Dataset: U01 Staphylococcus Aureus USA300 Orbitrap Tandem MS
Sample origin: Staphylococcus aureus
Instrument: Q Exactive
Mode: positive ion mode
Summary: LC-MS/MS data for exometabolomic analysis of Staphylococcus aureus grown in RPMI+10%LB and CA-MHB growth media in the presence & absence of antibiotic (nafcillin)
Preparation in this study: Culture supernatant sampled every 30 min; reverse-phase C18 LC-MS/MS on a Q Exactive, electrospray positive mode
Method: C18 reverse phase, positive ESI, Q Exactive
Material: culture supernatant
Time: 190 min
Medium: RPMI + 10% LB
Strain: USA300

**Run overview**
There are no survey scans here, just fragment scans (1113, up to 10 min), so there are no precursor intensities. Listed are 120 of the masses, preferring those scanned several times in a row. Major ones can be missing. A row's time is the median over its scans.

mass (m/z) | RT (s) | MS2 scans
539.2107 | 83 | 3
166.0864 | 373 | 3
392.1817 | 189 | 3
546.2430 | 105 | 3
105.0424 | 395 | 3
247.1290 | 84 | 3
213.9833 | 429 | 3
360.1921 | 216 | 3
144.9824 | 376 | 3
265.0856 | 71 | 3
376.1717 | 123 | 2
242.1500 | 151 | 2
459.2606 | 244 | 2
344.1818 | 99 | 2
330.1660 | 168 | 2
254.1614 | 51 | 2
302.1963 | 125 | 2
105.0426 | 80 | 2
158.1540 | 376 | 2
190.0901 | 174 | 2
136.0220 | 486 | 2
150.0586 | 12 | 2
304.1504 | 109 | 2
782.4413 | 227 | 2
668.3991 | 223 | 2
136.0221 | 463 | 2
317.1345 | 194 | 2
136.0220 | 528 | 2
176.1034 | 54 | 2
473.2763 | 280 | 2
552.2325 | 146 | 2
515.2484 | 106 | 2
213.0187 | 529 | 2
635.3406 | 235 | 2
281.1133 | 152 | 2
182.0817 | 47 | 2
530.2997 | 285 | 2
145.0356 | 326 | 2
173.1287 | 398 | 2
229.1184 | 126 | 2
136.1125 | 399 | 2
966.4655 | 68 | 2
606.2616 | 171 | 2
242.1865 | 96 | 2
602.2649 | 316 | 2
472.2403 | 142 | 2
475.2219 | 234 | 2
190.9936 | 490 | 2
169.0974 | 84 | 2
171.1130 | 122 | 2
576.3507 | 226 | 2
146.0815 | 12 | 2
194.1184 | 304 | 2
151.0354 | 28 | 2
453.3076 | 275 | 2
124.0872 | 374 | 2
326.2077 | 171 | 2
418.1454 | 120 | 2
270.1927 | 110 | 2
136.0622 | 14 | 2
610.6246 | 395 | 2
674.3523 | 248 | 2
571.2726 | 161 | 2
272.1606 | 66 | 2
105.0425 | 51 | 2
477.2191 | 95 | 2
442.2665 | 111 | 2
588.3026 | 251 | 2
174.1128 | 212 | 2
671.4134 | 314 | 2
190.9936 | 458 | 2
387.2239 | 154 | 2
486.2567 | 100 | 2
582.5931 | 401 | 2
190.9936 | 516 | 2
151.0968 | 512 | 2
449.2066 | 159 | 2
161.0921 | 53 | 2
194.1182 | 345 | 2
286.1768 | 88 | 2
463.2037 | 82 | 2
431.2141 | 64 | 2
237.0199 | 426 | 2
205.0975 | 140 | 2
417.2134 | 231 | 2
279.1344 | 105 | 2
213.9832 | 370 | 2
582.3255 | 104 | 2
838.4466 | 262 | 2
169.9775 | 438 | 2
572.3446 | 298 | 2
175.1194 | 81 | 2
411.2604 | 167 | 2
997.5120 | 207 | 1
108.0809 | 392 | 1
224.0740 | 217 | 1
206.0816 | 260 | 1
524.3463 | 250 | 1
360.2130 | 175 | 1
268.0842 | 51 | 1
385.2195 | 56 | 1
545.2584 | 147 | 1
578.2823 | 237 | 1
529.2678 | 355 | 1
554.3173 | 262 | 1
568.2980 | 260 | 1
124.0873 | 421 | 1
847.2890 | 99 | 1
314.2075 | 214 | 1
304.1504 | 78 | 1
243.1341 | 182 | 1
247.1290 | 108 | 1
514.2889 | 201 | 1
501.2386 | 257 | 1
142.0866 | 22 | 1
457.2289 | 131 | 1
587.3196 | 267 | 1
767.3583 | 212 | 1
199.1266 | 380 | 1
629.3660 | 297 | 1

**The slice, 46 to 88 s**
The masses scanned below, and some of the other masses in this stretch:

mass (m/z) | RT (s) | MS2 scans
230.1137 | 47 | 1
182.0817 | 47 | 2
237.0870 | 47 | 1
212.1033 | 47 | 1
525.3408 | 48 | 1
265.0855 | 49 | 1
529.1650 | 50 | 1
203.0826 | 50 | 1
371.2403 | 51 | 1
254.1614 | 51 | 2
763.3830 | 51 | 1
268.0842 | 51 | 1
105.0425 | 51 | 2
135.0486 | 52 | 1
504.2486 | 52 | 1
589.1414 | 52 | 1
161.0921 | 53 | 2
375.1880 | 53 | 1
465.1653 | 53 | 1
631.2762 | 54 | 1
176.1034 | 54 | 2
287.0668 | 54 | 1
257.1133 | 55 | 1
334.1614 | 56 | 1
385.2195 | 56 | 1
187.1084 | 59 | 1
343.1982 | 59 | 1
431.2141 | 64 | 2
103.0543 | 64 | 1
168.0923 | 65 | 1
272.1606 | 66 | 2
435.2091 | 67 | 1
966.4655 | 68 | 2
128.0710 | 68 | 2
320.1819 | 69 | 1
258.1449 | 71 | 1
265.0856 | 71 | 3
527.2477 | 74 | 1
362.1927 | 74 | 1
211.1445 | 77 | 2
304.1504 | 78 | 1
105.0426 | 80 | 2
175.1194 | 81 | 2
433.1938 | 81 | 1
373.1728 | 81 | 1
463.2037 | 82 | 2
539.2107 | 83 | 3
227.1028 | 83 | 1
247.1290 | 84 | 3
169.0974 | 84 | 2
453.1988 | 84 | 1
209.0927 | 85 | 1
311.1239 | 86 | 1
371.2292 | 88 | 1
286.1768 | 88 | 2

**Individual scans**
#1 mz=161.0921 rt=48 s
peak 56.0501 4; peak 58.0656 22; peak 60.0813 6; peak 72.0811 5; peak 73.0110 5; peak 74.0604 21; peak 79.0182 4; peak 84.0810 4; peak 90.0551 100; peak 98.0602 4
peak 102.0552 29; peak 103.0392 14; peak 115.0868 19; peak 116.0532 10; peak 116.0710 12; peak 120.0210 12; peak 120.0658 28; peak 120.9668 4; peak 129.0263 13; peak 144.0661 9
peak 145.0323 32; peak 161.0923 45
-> Ion formula C6H13N2O3+; adduct and structure open. Confidence 1.00. Likely class: Carboxylic acids and derivatives.
Fragment ions:
- m/z 56.0501 C3H6N+
- m/z 58.0656 C3H8N+
- m/z 60.0813 C3H10N+
- m/z 72.0811 C4H10N+ (C2H3NO3 lost)
- m/z 74.0604 C3H8NO+ (C3H5NO2 lost)
- m/z 79.0182 C5H3O+
- m/z 84.0810 C5H10N+ (CH3NO3 lost)
- m/z 90.0551 C3H8NO2+ (C3H5NO lost)
- m/z 98.0602 C5H8NO+ (CH5NO2 lost)
- m/z 102.0552 C4H8NO2+ (C2H5NO lost)
- m/z 103.0392 C4H7O3+ (C2H6N2 lost)
- m/z 115.0868 C5H11N2O+ (CH2O2 lost)
- m/z 116.0710 C5H10NO2+ (CH3NO lost)
- m/z 120.0658 C4H10NO3+ (C2H3N lost)
- m/z 144.0661 C6H10NO3+ (NH3 lost)
- m/z 161.0923 precursor

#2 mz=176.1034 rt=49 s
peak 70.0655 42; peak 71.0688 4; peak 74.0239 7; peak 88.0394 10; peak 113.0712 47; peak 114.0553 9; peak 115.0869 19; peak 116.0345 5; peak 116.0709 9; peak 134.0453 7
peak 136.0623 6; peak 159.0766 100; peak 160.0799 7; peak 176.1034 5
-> Citrulline, C6H13N3O3, [M+H]+, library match (level 2). SMILES NC(=O)NCCCC(N)C(=O)O.
Fragment ions:
- m/z 70.0655 C4H8N+
- m/z 113.0712 C5H9N2O+ (CH5NO2 lost)
- m/z 114.0553 C5H8NO2+ (CH6N2O lost)
- m/z 115.0869 C5H11N2O+ (CH3NO2 lost)
- m/z 116.0709 C5H10NO2+ (CH4N2O lost)
- m/z 159.0766 C6H11N2O3+ (NH3 lost)
- m/z 176.1034 precursor

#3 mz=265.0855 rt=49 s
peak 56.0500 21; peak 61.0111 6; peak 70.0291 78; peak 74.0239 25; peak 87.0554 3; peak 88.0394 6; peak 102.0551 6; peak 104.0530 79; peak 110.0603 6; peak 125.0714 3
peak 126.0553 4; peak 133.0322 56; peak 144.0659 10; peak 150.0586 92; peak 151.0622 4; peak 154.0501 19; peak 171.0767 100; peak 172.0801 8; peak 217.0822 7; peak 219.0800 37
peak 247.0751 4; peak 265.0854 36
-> Ion formula C9H17N2O5S+; adduct and structure open. Confidence 1.00.
Fragment ions:
- m/z 56.0500 C3H6N+
- m/z 61.0111 C2H5S+
- m/z 70.0291 C3H4NO+
- m/z 74.0239 C2H4NO2+
- m/z 88.0394 C3H6NO2+
- m/z 102.0551 C4H8NO2+
- m/z 104.0530 C4H10NS+
- m/z 110.0603 C6H8NO+
- m/z 126.0553 C6H8NO2+
- m/z 133.0322 C5H9O2S+
- m/z 144.0659 C6H10NO3+
- m/z 150.0586 C5H12NO2S+
- m/z 154.0501 C7H8NO3+
- m/z 171.0767 C7H11N2O3+ (C2H6O2S lost)
- m/z 217.0822 C8H13N2O5+ (CH4S lost)
- m/z 219.0800 C8H15N2O3S+ (CH2O2 lost)
- m/z 265.0854 precursor

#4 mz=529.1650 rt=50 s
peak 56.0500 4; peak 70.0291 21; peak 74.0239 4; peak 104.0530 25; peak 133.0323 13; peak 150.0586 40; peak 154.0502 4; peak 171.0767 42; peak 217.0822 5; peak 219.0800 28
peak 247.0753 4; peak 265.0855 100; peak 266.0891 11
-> The ion at 265.0855 would be the monomer if this is a proton-bound dimer. By mass alone: 171.0767 C7H11N2O3+, 70.0291 C3H4NO+. Tentative formulas, best first: C26H29N2O8S+ 0.37. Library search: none.

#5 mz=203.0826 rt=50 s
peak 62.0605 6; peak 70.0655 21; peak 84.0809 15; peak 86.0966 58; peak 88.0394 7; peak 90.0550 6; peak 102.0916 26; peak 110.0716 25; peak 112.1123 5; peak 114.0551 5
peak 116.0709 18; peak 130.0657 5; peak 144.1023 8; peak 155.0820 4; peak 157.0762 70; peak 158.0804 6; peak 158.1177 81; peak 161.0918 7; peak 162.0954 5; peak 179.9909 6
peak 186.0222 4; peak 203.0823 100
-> Ion formula probably C11H11N2O2+. This spectrum alone may not be enough to confirm it.

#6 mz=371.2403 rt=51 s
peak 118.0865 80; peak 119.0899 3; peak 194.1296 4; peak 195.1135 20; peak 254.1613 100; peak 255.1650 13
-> By mass alone: 118.0865 C5H12NO2+. No confident formula. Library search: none.

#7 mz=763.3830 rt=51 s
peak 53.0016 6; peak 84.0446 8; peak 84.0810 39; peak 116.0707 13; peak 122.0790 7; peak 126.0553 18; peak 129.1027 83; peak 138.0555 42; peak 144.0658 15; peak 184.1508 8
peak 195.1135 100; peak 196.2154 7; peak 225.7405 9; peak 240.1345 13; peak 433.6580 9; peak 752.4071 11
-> By mass alone: 144.0658 C6H10NO3+, 138.0555 C7H8NO2+, 129.1027 C6H13N2O+, 126.0553 C6H8NO2+, 116.0707 C5H10NO2+, 84.0810 C5H10N+, 84.0446 C4H6NO+. Possible markers: 84.0810 (lysine or pipecolate immonium). No confident formula. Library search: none.

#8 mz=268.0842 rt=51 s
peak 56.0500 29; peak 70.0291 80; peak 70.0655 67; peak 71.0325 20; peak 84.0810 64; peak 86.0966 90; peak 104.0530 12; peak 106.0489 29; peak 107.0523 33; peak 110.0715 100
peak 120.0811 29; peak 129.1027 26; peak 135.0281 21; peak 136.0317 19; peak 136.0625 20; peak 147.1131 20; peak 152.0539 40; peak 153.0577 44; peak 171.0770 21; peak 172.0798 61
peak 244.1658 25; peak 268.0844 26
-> By mass alone: 129.1027 C6H13N2O+, 120.0811 C8H10N+, 110.0715 C5H8N3+, 86.0966 C5H12N+, 84.0810 C5H10N+, 70.0655 C4H8N+, 70.0291 C3H4NO+, 56.0500 C3H6N+. Possible markers: 120.0811 (phenylalanine immonium), 110.0715 (histidine immonium), 86.0966 (leucine or isoleucine immonium). No confident formula. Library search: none.

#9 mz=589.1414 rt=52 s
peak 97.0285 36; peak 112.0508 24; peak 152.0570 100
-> [M+H]+ of C19H25N8O12P; a weak lead is Nc1ccn(C2OC(COP(=O)(O)OC3C(CO)OC(n4cnc5c(=O)[nH]c(N)nc54)C3O)C(O)C2O)c(=O)n1 or something close to it. Confidence 0.51. Likely class: Pyrimidine nucleotides.
Structure candidates for C19H25N8O12P [M+H]+, most likely first:
- Nc1ccn(C2OC(COP(=O)(O)OC3C(CO)OC(n4cnc5c(=O)[nH]c(N)nc54)C3O)C(O)C2O)c(=O)n1: 0.37
- Nc1ccn(C2OC(COP(=O)(O)OC3C(O)C(CO)OC3n3cnc4c(=O)[nH]c(N)nc43)C(O)C2O)c(=O)n1: 0.22
- Nc1ccn(C2OC(CO)C(OP(=O)(O)OCC3OC(n4cnc5c(=O)[nH]c(N)nc54)C(O)C3O)C2O)c(=O)n1: 0.09
- N=c1ccn(C2OC(CO)C(O)C2OP(=O)(O)OCC2OC(n3cnc4c(O)nc(=N)[nH]c43)C(O)C2O)c(O)n1: 0.04
- N=C1N=C2C(N=CN2C2OC(CO)C(C(OP(=O)(O)O)C3OC(n4ccc(N)nc4=O)C(O)C3O)C2O)C(=O)N1: 0.04
- not listed: 0.24
Fragment ions:
- m/z 97.0285 C5H5O2+
- m/z 112.0508 C4H6N3O+
- m/z 152.0570 C5H6N5O+

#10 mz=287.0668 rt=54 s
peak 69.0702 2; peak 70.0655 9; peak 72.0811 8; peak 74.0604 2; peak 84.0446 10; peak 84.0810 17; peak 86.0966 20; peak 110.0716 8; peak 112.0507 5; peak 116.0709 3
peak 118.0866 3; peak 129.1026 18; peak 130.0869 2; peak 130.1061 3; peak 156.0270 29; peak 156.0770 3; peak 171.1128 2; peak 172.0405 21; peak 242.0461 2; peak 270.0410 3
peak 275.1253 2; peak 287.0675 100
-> By mass alone: 156.0770 C6H10N3O2+, 112.0507 C4H6N3O+, 110.0716 C5H8N3+, 86.0966 C5H12N+, 84.0810 C5H10N+, 84.0446 C4H6NO+, 74.0604 C3H8NO+, 72.0811 C4H10N+, 70.0655 C4H8N+, 69.0702 C5H9+. Possible markers: 110.0716 (histidine immonium), 86.0966 (leucine or isoleucine immonium), 84.0810 (lysine or pipecolate immonium). No confident formula. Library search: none.

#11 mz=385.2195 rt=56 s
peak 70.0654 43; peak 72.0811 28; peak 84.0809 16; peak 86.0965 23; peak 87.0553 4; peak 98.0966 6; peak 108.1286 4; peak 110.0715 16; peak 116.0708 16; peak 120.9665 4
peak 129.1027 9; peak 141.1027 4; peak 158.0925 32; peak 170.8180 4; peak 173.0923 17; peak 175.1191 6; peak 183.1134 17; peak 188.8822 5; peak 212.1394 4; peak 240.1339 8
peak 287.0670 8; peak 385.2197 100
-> By mass alone: 173.0923 C7H13N2O3+, 158.0925 C6H12N3O2+, 141.1027 C7H13N2O+, 129.1027 C6H13N2O+, 116.0708 C5H10NO2+, 110.0715 C5H8N3+, 98.0966 C6H12N+, 87.0553 C3H7N2O+, 86.0965 C5H12N+, 84.0809 C5H10N+, 72.0811 C4H10N+, 70.0654 C4H8N+. Possible markers: 110.0715 (histidine immonium), 86.0965 (leucine or isoleucine immonium), 84.0809 (lysine or pipecolate immonium). No confident formula. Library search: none.

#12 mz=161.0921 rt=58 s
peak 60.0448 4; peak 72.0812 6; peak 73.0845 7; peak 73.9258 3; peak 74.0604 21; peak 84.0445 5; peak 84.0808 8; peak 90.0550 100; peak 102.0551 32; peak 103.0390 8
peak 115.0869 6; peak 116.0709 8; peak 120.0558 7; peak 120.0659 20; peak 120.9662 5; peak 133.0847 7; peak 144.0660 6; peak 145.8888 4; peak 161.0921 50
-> Ion formula C6H13N2O3+; adduct and structure open. Confidence 1.00. Likely class: Carboxylic acids and derivatives.
Fragment ions:
- m/z 72.0812 C4H10N+ (C2H3NO3 lost)
- m/z 74.0604 C3H8NO+ (C3H5NO2 lost)
- m/z 84.0445 C4H6NO+ (C2H7NO2 lost)
- m/z 84.0808 C5H10N+ (CH3NO3 lost)
- m/z 90.0550 C3H8NO2+ (C3H5NO lost)
- m/z 102.0551 C4H8NO2+ (C2H5NO lost)
- m/z 103.0390 C4H7O3+ (C2H6N2 lost)
- m/z 115.0869 C5H11N2O+ (CH2O2 lost)
- m/z 116.0709 C5H10NO2+ (CH3NO lost)
- m/z 120.0659 C4H10NO3+ (C2H3N lost)
- m/z 144.0660 C6H10NO3+ (NH3 lost)
- m/z 161.0921 precursor

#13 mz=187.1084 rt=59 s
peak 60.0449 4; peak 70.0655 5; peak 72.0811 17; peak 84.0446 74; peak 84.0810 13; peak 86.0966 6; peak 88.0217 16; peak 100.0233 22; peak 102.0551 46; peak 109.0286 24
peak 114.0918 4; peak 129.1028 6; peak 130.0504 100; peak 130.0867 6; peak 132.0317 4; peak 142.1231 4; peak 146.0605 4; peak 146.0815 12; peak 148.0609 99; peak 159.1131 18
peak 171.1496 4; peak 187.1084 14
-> Ion C8H15N2O3+, likely [M+H]+ of C8H14N2O3; structure open. Confidence 0.80.
Fragment ions:
- m/z 70.0655 C4H8N+
- m/z 72.0811 C4H10N+
- m/z 84.0446 C4H6NO+
- m/z 84.0810 C5H10N+
- m/z 86.0966 C5H12N+
- m/z 102.0551 C4H8NO2+ (C4H7NO lost)
- m/z 109.0286 C6H5O2+
- m/z 129.1028 C6H13N2O+ (C2H2O2 lost)
- m/z 130.0504 C5H8NO3+ (C3H7N lost)
- m/z 130.0867 C6H12NO2+ (C2H3NO lost)
- m/z 146.0815 C6H12NO3+ (C2H3N lost)
- m/z 159.1131 C7H15N2O2+ (CO lost)
- m/z 187.1084 precursor

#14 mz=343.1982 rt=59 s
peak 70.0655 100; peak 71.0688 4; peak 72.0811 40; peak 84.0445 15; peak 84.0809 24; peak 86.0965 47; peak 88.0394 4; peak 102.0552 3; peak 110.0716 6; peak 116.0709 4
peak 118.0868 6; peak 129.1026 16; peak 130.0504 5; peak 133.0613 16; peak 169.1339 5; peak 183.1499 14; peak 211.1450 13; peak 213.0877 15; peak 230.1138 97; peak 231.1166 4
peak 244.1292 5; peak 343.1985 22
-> Ion C15H27N4O5+, likely [M+H]+ of C15H26N4O5; structure open. Confidence 0.97.
Structure candidates for C15H26N4O5 [M+H]+, most likely first:
- Leu-Pro-Asn, CC(C)CC(N)C(=O)N1CCCC1C(=O)NC(CC(N)=O)C(=O)O: 0.07
- Ile-Pro-Asn, CCC(C)C(N)C(=O)N1CCCC1C(=O)NC(CC(N)=O)C(=O)O: 0.04
- not listed: 0.89
Fragment ions:
- m/z 70.0655 C4H8N+
- m/z 72.0811 C4H10N+
- m/z 84.0445 C4H6NO+
- m/z 84.0809 C5H10N+
- m/z 86.0965 C5H12N+
- m/z 88.0394 C3H6NO2+
- m/z 110.0716 C5H8N3+
- m/z 116.0709 C5H10NO2+
- m/z 118.0868 C5H12NO2+
- m/z 129.1026 C6H13N2O+
- m/z 130.0504 C5H8NO3+
- m/z 133.0613 C4H9N2O3+
- m/z 169.1339 C9H17N2O+
- m/z 183.1499 C10H19N2O+
- m/z 211.1450 C11H19N2O2+
- m/z 213.0877 C9H13N2O4+
- m/z 230.1138 C9H16N3O4+
- m/z 244.1292 C10H18N3O4+ (C5H9NO lost)
- m/z 343.1985 precursor

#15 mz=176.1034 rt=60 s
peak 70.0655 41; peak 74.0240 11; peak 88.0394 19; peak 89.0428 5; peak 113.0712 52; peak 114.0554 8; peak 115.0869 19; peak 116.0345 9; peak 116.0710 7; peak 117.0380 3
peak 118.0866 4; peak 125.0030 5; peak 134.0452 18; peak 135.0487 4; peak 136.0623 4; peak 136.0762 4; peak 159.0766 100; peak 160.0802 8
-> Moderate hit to Citrulline, NC(=O)NCCCC(N)C(=O)O; C6H13N3O3 as [M+H]+. The formula is firmer than the structure.
Fragment ions:
- m/z 70.0655 C4H8N+
- m/z 113.0712 C5H9N2O+ (CH5NO2 lost)
- m/z 114.0554 C5H8NO2+ (CH6N2O lost)
- m/z 115.0869 C5H11N2O+ (CH3NO2 lost)
- m/z 116.0710 C5H10NO2+ (CH4N2O lost)
- m/z 159.0766 C6H11N2O3+ (NH3 lost)

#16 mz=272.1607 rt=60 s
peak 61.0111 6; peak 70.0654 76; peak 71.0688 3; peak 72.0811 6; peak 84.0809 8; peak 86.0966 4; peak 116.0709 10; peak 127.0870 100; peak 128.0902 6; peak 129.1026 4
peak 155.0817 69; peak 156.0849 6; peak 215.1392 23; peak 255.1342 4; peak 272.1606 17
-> [M+H]+ of C12H21N3O4; a weak lead is Gly-Pro-Val, CC(C)C(NC(=O)C1CCCN1C(=O)CN)C(=O)O or something close to it. Confidence 0.68. Likely class: Polypeptides.
Fragment ions:
- m/z 70.0654 C4H8N+
- m/z 72.0811 C4H10N+
- m/z 84.0809 C5H10N+
- m/z 116.0709 C5H10NO2+
- m/z 127.0870 C6H11N2O+
- m/z 155.0817 C7H11N2O2+
- m/z 215.1392 C10H19N2O3+ (C2H3NO lost)
- m/z 255.1342 C12H19N2O4+ (NH3 lost)
- m/z 272.1606 precursor

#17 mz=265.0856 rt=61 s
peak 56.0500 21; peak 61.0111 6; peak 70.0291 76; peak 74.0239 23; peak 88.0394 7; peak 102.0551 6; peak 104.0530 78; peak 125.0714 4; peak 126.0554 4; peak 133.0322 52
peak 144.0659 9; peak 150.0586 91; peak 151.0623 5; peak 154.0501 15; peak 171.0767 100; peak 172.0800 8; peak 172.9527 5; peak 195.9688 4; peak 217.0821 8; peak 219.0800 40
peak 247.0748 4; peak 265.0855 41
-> [M+H]+ of C9H16N2O5S; a weak lead is CSCCC(NC(=O)CC(N)C(=O)O)C(=O)O or something close to it. Confidence 0.53.
Structure candidates for C9H16N2O5S [M+H]+, most likely first:
- CSCCC(NC(=O)CC(N)C(=O)O)C(=O)O: 0.47
- not listed: 0.53
Fragment ions:
- m/z 56.0500 C3H6N+
- m/z 61.0111 C2H5S+
- m/z 70.0291 C3H4NO+
- m/z 74.0239 C2H4NO2+
- m/z 88.0394 C3H6NO2+
- m/z 102.0551 C4H8NO2+
- m/z 104.0530 C4H10NS+
- m/z 125.0714 C6H9N2O+
- m/z 126.0554 C6H8NO2+
- m/z 133.0322 C5H9O2S+
- m/z 144.0659 C6H10NO3+
- m/z 150.0586 C5H12NO2S+
- m/z 154.0501 C7H8NO3+
- m/z 171.0767 C7H11N2O3+ (C2H6O2S lost)
- m/z 217.0821 C8H13N2O5+ (CH4S lost)
- m/z 219.0800 C8H15N2O3S+ (CH2O2 lost)
- m/z 247.0748 C9H15N2O4S+ (H2O lost)
- m/z 265.0855 precursor

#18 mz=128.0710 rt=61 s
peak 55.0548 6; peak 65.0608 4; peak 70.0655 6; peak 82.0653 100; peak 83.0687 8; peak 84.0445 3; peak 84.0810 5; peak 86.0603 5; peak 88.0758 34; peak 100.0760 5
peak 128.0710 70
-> Ion C6H10NO2+, likely [M+H]+ of C6H9NO2; structure open. Confidence 0.82. Likely class: Carboxylic acids and derivatives.
Structure candidates for C6H9NO2 [M+H]+, most likely first:
- 2,3,4,5-tetrahydropyridine-2-carboxylic acid, O=C(O)C1CCCC=N1: 0.10
- 4-methyl-2,3-dihydro-1H-pyrrole-2-carboxylic acid, CC1=CNC(C(=O)O)C1: 0.06
- not listed: 0.84
Fragment ions:
- m/z 55.0548 C4H7+ (C2H3NO2 lost)
- m/z 70.0655 C4H8N+ (C2H2O2 lost)
- m/z 82.0653 C5H8N+ (CH2O2 lost)
- m/z 84.0810 C5H10N+ (CO2 lost)
- m/z 86.0603 C4H8NO+ (C2H2O lost)
- m/z 100.0760 C5H10NO+ (CO lost)
- m/z 128.0710 precursor

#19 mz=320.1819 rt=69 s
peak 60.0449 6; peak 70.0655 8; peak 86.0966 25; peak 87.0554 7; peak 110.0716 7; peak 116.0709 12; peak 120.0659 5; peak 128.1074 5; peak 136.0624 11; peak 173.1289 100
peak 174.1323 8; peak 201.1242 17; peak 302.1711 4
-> Ion C13H26N3O6+, likely [M+H]+ of C13H25N3O6; structure open. Confidence 0.96. Likely class: Polypeptides.
Fragment ions:
- m/z 60.0449 C2H6NO+
- m/z 70.0655 C4H8N+
- m/z 86.0966 C5H12N+
- m/z 87.0554 C3H7N2O+
- m/z 110.0716 C5H8N3+
- m/z 116.0709 C5H10NO2+
- m/z 120.0659 C4H10NO3+
- m/z 128.1074 C7H14NO+
- m/z 173.1289 C8H17N2O2+
- m/z 201.1242 C9H17N2O3+

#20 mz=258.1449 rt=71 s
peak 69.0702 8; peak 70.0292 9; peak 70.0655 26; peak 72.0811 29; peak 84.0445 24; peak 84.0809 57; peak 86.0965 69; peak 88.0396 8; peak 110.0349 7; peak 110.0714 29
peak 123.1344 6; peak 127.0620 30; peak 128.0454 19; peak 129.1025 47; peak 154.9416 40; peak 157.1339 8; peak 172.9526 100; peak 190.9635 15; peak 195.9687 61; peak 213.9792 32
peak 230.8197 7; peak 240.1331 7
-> Ion formula probably C11H20N3O4+. Confidence 0.76.
Fragment ions:
- m/z 69.0702 C5H9+
- m/z 70.0292 C3H4NO+
- m/z 70.0655 C4H8N+
- m/z 72.0811 C4H10N+
- m/z 84.0445 C4H6NO+
- m/z 84.0809 C5H10N+
- m/z 86.0965 C5H12N+
- m/z 88.0396 C3H6NO2+
- m/z 110.0349 C4H4N3O+
- m/z 110.0714 C5H8N3+
- m/z 128.0454 C4H6N3O2+
- m/z 129.1025 C6H13N2O+
- m/z 157.1339 C8H17N2O+

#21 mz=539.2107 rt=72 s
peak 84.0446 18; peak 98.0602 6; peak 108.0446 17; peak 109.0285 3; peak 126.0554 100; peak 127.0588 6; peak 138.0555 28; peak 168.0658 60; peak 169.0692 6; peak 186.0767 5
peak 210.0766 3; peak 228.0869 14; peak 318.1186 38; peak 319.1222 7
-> Likely (NAG)(DAM)-None, CC(=O)NC1C(OC2C(COC(C)=O)OC(O)C(NC(C)=O)C2OC(C)C(=O)O)OC(CO)C(O)C1O or a close isomer (C21H34N2O14, [M+H]+). Confidence 0.71. Likely class: Organooxygen compounds.
Structure candidates for C21H34N2O14 [M+H]+, most likely first:
- (NAG)(DAM)-None, CC(=O)NC1C(OC2C(COC(C)=O)OC(O)C(NC(C)=O)C2OC(C)C(=O)O)OC(CO)C(O)C1O: 0.44
- (DAG)(NAM)-None, CC(=O)NC1C(OC2C(CO)OC(O)C(NC(C)=O)C2OC(C)C(=O)O)OC(COC(C)=O)C(O)C1O: 0.03
- not listed: 0.53
Fragment ions:
- m/z 84.0446 C4H6NO+
- m/z 98.0602 C5H8NO+
- m/z 108.0446 C6H6NO+
- m/z 126.0554 C6H8NO2+
- m/z 138.0555 C7H8NO2+
- m/z 168.0658 C8H10NO3+
- m/z 186.0767 C8H12NO4+
- m/z 228.0869 C10H14NO5+
- m/z 318.1186 C13H20NO8+

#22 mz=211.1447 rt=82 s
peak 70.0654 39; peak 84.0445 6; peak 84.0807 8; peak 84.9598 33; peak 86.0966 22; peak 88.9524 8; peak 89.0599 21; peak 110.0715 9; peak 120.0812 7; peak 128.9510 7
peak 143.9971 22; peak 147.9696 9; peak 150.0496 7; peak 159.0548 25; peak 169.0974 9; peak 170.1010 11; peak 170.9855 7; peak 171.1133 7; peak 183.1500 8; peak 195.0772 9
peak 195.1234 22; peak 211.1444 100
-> Ion formula C11H19N2O2+; adduct and structure open.

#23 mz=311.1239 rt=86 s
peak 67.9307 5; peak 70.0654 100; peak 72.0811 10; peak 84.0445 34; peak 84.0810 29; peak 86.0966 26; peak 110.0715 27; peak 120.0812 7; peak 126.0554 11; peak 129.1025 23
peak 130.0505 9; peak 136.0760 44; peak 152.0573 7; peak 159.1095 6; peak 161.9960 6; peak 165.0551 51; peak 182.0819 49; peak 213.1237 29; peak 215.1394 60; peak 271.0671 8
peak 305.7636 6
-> [M+H]+ of C14H18N2O6; a weak lead is Glutamyltyrosine, NC(CCC(=O)NC(Cc1ccc(O)cc1)C(=O)O)C(=O)O or something close to it. Confidence 0.68. Likely class: Carboxylic acids and derivatives.
Fragment ions:
- m/z 70.0654 C4H8N+
- m/z 72.0811 C4H10N+
- m/z 84.0445 C4H6NO+
- m/z 84.0810 C5H10N+
- m/z 86.0966 C5H12N+
- m/z 120.0812 C8H10N+
- m/z 126.0554 C6H8NO2+
- m/z 129.1025 C6H13N2O+
- m/z 130.0505 C5H8NO3+
- m/z 136.0760 C8H10NO+
- m/z 165.0551 C9H9O3+
- m/z 182.0819 C9H12NO3+
- m/z 213.1237 C10H17N2O3+ (C4H2O3 lost)

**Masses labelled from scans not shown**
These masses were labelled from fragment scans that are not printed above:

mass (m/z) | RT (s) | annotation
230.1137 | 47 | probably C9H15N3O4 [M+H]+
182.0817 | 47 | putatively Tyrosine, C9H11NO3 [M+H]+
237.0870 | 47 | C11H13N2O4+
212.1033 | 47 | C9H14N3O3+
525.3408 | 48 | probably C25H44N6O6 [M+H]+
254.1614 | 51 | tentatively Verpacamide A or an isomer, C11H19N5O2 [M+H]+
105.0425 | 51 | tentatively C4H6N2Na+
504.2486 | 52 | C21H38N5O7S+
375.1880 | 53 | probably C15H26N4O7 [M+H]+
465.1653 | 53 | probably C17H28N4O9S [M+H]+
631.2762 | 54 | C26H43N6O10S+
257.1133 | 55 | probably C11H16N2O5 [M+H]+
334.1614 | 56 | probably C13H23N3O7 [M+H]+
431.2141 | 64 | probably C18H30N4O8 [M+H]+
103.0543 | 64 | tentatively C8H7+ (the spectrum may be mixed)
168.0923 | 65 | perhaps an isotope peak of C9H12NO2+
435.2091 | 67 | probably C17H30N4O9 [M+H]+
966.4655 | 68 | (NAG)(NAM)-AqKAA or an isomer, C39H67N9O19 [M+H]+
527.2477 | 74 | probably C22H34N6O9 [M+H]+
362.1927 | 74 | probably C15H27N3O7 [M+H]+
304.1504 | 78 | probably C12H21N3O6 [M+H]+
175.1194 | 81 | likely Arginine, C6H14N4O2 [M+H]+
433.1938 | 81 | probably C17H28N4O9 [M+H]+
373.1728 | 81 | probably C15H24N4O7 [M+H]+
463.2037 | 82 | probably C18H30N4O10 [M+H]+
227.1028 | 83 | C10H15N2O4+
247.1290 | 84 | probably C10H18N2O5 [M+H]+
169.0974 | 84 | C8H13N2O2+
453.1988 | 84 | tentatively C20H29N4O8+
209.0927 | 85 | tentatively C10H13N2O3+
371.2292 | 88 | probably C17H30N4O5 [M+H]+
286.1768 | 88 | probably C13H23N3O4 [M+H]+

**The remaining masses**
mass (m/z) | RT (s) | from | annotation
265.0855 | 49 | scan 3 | C9H17N2O5S+
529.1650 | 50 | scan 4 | no label
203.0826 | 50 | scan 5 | tentatively C11H11N2O2+
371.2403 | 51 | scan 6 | no label
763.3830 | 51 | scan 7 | no label
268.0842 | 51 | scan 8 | no label
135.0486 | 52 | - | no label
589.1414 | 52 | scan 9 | tentatively Nc1ccn(C2OC(COP(=O)(O)OC3C(CO)OC(n4cnc5c(=O)[nH]c(N)nc54)C3O)C(O)C2O)c(=O)n1 or an isomer, C19H25N8O12P [M+H]+
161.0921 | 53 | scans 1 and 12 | C6H13N2O3+
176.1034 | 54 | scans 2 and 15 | putatively Citrulline, C6H13N3O3 [M+H]+
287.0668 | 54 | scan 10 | no label
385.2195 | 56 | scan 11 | no label
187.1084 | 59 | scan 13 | probably C8H14N2O3 [M+H]+
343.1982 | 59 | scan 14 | probably C15H26N4O5 [M+H]+
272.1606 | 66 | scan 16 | tentatively Gly-Pro-Val or an isomer, C12H21N3O4 [M+H]+
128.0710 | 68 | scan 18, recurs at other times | probably C6H9NO2 [M+H]+ (perhaps background, or a peak's tail)
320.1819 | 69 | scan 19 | probably C13H25N3O6 [M+H]+
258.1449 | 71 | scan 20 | tentatively C11H20N3O4+
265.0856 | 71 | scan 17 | tentatively CSCCC(NC(=O)CC(N)C(=O)O)C(=O)O or an isomer, C9H16N2O5S [M+H]+
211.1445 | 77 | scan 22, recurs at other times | probably C11H19N2O2+ (perhaps background, or a peak's tail)
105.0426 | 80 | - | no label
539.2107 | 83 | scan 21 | likely (NAG)(DAM)-None or an isomer, C21H34N2O14 [M+H]+
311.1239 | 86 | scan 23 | tentatively Glutamyltyrosine or an isomer, C14H18N2O6 [M+H]+